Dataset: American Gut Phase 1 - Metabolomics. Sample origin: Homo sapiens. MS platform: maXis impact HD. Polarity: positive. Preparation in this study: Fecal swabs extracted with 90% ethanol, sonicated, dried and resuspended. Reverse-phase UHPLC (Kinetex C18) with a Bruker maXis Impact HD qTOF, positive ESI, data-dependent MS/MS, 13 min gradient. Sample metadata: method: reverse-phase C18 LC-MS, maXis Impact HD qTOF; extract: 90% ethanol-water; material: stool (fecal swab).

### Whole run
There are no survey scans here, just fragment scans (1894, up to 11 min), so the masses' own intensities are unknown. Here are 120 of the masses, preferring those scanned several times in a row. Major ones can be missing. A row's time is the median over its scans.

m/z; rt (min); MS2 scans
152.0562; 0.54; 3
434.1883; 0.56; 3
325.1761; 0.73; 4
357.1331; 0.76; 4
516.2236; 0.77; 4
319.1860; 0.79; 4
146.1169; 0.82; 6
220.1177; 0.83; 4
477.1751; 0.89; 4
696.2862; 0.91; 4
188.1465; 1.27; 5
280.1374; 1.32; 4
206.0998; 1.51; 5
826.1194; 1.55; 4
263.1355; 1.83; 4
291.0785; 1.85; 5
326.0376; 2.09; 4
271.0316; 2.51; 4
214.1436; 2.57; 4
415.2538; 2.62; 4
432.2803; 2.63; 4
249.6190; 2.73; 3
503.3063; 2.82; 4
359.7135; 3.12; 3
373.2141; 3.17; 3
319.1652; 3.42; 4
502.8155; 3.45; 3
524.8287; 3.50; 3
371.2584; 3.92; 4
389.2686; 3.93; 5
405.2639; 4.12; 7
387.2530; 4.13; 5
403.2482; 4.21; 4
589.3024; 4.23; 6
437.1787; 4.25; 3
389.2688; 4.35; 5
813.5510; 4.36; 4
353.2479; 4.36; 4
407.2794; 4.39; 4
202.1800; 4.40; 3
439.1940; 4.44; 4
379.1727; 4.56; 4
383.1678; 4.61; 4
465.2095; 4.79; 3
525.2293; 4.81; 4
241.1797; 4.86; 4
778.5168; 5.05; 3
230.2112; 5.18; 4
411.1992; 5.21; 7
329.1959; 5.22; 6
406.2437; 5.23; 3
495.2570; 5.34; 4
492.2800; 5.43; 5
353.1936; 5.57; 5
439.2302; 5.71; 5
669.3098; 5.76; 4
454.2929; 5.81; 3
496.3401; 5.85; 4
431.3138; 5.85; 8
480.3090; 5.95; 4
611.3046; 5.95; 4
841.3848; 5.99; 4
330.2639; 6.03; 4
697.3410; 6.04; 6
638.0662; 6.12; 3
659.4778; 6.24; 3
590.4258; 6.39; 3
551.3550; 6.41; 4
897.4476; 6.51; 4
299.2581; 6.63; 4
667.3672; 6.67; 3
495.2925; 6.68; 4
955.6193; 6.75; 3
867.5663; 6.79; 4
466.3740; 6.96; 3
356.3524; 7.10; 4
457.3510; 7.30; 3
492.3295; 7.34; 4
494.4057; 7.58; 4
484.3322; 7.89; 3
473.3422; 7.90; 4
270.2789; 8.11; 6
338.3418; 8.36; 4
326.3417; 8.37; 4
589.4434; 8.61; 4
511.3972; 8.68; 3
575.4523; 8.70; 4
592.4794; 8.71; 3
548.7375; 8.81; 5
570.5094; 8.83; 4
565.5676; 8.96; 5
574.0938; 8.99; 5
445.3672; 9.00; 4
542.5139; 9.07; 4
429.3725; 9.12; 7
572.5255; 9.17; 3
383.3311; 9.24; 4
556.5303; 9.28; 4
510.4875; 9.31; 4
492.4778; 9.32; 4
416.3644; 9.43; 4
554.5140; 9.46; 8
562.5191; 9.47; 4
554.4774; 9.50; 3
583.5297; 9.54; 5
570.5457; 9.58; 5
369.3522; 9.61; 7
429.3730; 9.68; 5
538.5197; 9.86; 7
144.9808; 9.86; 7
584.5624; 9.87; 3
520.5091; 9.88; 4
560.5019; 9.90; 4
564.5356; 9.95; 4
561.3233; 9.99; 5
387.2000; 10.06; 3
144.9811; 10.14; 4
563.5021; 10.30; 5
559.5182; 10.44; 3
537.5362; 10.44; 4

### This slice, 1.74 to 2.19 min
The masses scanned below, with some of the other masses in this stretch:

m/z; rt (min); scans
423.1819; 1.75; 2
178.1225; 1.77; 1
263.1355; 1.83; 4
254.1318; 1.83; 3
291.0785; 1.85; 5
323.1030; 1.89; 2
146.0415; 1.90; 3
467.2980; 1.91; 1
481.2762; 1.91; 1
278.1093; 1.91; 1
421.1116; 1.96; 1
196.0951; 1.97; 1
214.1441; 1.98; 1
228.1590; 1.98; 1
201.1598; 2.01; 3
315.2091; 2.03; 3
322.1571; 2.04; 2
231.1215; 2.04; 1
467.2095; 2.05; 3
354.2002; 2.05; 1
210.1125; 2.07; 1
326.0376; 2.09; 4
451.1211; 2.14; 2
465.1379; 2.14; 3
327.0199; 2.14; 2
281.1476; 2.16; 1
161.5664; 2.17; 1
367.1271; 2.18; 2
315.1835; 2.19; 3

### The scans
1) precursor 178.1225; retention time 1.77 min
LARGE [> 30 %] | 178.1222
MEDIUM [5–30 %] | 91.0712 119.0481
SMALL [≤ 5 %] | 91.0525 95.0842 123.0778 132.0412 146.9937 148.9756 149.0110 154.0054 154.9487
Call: Best ion formula, uncertain: C11H16NO+.

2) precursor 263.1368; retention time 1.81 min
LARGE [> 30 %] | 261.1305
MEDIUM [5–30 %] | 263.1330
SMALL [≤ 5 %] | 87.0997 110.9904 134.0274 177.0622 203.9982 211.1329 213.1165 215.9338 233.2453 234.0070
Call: Best ion formula, uncertain: C12H20N2NaO3+. This ion alone may not settle the call.

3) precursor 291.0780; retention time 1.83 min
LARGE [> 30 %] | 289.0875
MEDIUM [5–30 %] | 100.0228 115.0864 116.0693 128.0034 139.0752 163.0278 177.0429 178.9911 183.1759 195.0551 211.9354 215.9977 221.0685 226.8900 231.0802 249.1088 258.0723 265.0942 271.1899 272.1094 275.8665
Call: Small ions: 139.0752 C8H11O2+.

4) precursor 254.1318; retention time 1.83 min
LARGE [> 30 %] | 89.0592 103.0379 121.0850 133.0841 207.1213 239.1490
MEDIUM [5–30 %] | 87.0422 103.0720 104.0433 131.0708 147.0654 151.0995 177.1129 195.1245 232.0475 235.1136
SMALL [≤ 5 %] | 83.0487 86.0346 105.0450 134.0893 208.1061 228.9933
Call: Small ions: 121.0850 C5H13O3+.

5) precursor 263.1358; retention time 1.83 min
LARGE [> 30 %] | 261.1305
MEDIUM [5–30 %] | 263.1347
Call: Best ion formula, uncertain: C12H20N2NaO3+. This ion alone may not settle the call.

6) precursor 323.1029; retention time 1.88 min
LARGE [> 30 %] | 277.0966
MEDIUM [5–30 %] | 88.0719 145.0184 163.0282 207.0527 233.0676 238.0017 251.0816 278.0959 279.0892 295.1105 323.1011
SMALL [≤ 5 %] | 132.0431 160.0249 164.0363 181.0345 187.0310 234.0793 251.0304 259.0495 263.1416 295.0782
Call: Likely metal adduct ion.

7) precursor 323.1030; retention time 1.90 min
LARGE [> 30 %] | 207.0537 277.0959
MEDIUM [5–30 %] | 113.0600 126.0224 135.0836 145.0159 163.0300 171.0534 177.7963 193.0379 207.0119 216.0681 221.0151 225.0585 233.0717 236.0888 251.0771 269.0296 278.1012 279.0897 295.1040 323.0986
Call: Likely metal adduct ion.

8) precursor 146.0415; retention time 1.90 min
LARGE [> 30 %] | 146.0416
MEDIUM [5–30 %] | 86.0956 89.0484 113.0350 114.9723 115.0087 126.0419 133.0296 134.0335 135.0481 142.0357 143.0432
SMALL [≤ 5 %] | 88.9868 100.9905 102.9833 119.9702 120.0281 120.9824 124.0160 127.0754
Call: Unassigned.

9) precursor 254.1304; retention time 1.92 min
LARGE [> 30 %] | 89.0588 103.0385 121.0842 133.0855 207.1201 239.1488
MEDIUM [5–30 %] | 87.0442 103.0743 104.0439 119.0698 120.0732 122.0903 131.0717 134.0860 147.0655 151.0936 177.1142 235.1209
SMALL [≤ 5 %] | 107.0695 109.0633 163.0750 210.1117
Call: Not annotated.

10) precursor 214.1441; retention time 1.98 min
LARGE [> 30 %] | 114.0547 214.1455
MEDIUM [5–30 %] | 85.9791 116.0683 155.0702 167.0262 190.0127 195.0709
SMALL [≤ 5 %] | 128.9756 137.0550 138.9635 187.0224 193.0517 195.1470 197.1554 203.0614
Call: Best ion formula, uncertain: C11H20NO3+.
Peak formulas, by exact mass:
- m/z 214.1455 C11H20NO3+ (precursor)
- m/z 155.0702 C8H11O3+ (C3H9N lost)
- m/z 114.0547 C5H8NO2+

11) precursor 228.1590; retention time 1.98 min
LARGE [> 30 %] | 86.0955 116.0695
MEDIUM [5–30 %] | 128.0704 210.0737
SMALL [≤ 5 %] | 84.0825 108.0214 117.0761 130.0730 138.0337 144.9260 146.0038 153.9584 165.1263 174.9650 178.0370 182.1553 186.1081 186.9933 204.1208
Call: Likely formula C12H21NO3 ([M+H]+, ion C12H22NO3+). A better scan would help confirm this.
Peak formulas, by exact mass:
- m/z 128.0704 C6H10NO2+
- m/z 116.0695 C5H10NO2+
- m/z 86.0955 C5H12N+

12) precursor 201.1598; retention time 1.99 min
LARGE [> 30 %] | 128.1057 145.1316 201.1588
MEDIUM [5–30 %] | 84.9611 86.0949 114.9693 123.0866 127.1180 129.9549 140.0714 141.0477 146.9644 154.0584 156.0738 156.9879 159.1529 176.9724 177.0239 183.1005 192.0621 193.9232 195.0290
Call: Likely formula C10H20N2O2 ([M+H]+, ion C10H21N2O2+).

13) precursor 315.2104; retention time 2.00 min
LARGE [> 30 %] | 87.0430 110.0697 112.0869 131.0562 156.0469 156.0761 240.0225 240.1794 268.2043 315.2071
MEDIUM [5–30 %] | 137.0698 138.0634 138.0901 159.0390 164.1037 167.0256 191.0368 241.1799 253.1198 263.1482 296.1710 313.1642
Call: Small ions: 112.0869 C5H10N3+.

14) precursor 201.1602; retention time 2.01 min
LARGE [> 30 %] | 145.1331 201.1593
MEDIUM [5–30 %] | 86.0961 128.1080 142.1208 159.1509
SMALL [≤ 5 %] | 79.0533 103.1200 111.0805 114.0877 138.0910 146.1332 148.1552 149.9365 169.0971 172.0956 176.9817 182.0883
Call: Likely formula C10H20N2O2 ([M+H]+, ion C10H21N2O2+). A better scan would help confirm this.
Peak formulas, by exact mass:
- m/z 201.1593 C10H21N2O2+ (precursor)
- m/z 145.1331 C7H17N2O+ (C3H4O lost)
- m/z 138.0910 C8H12NO+
- m/z 111.0805 C7H11O+ (C3H10N2O lost)
- m/z 86.0961 C5H12N+
- m/z 79.0533 C6H7+
Possible structures for C10H20N2O2 [M+H]+ (probability):
- 0.11 CCC(=O)NCCCCCNC(C)=O (in silico)
- 0.89 other

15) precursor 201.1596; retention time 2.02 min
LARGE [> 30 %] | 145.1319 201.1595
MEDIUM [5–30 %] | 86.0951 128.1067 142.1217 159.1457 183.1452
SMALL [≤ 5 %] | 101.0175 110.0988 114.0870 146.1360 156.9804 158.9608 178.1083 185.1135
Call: Composition C10H21N2O2+; not identified further. A better scan would help confirm this.

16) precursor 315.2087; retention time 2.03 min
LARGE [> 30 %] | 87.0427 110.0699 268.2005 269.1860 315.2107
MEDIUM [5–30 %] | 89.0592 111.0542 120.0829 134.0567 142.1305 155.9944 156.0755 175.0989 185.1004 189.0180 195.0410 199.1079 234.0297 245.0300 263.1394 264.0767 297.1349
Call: Small ions: 89.0592 C4H9O2+. Possible markers: 89.0592 (polyethylene glycol unit).

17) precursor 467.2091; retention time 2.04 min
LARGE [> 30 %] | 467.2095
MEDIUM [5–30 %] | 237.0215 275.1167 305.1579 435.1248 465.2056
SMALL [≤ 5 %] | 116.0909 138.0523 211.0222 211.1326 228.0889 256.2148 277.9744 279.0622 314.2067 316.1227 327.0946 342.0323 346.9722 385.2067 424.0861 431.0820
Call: Best ion formula, uncertain: C18H36NaO12+. This ion alone may not settle the call.

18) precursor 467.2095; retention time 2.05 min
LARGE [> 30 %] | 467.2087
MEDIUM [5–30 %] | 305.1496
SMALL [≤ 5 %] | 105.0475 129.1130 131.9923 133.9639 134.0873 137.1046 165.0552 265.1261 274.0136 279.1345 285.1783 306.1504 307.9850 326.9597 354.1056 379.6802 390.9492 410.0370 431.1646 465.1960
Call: Composition C18H36NaO12+; not identified further. This ion alone may not settle the call.

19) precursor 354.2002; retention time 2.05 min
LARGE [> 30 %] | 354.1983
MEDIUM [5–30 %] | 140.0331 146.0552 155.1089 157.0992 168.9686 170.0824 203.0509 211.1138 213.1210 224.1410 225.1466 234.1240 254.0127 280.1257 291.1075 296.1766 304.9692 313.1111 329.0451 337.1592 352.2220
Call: Best ion formula, uncertain: C15H29N3NaO5+. This ion alone may not settle the call.

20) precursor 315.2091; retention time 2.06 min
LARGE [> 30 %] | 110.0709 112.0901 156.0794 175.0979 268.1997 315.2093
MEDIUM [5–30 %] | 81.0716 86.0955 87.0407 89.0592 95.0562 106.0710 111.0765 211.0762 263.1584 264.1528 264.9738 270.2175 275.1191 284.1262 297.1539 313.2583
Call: Small ions: 110.0709 C5H8N3+, 89.0592 C4H9O2+, 86.0955 C5H12N+. Possible markers: 110.0709 (histidine immonium), 89.0592 (polyethylene glycol unit), 86.0955 (leucine or isoleucine immonium).

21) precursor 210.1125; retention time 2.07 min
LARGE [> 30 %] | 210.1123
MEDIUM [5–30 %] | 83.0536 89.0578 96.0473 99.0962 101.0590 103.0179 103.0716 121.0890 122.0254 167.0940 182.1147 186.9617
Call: Likely formula C11H15NO3 ([M+H]+, ion C11H16NO3+).

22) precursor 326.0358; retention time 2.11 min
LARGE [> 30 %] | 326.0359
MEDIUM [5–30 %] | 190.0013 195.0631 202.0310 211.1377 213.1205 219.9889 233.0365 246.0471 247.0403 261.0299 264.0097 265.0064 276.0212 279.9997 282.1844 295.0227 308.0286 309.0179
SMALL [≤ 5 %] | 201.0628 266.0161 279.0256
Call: Best ion formula, uncertain: C13H13ClN3O3S+.

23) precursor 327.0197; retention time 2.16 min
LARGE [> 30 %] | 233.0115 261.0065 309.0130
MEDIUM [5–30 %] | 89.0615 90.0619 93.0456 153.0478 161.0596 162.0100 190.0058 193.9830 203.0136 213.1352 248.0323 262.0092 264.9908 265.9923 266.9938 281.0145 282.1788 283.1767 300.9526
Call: Best ion formula, uncertain: C13H12ClN2O4S+.

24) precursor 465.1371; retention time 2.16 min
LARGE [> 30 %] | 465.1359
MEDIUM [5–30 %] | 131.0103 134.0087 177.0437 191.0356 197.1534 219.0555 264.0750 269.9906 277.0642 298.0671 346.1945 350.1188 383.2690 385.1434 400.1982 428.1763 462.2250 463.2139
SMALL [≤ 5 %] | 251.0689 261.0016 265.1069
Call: Best ion formula, uncertain: C20H26NaO11+. A better scan would help confirm this.

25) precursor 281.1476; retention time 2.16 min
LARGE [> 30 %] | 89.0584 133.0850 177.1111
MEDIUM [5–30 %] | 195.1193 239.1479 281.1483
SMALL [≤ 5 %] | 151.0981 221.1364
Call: Likely formula C12H22N2O4 ([M+Na]+, ion C12H22N2NaO4+). This ion alone may not settle the call.
Peak formulas, by exact mass:
- m/z 281.1483 C12H22N2NaO4+ (precursor)
- m/z 177.1111 C8H17O4+
- m/z 133.0850 C6H13O3+

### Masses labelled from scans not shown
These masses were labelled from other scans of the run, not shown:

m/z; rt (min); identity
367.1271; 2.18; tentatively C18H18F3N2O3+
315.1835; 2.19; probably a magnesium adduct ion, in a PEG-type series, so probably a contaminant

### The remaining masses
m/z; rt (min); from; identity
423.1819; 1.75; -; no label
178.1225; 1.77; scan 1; tentatively C11H16NO+
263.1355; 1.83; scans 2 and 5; tentatively C12H20N2NaO3+
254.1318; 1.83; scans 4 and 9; no label
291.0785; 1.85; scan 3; no label
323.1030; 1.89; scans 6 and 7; probably a metal adduct ion
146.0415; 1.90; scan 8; no label
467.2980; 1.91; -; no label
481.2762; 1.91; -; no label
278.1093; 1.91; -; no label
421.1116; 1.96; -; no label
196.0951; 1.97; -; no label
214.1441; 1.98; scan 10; tentatively C11H20NO3+
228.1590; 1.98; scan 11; probably C12H21NO3 [M+H]+
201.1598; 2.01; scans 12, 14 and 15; probably C10H20N2O2 [M+H]+
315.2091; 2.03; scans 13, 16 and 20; no label
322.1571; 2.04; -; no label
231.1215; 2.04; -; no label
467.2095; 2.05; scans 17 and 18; tentatively C18H36NaO12+
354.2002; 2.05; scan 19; tentatively C15H29N3NaO5+
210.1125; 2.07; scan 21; probably C11H15NO3 [M+H]+
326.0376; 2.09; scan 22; tentatively C13H13ClN3O3S+
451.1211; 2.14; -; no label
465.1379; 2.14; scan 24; tentatively C20H26NaO11+
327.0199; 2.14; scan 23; tentatively C13H12ClN2O4S+
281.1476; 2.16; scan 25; probably C12H22N2O4 [M+Na]+
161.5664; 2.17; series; likely an ethoxylated polymer, one of a series with steps of C2H4O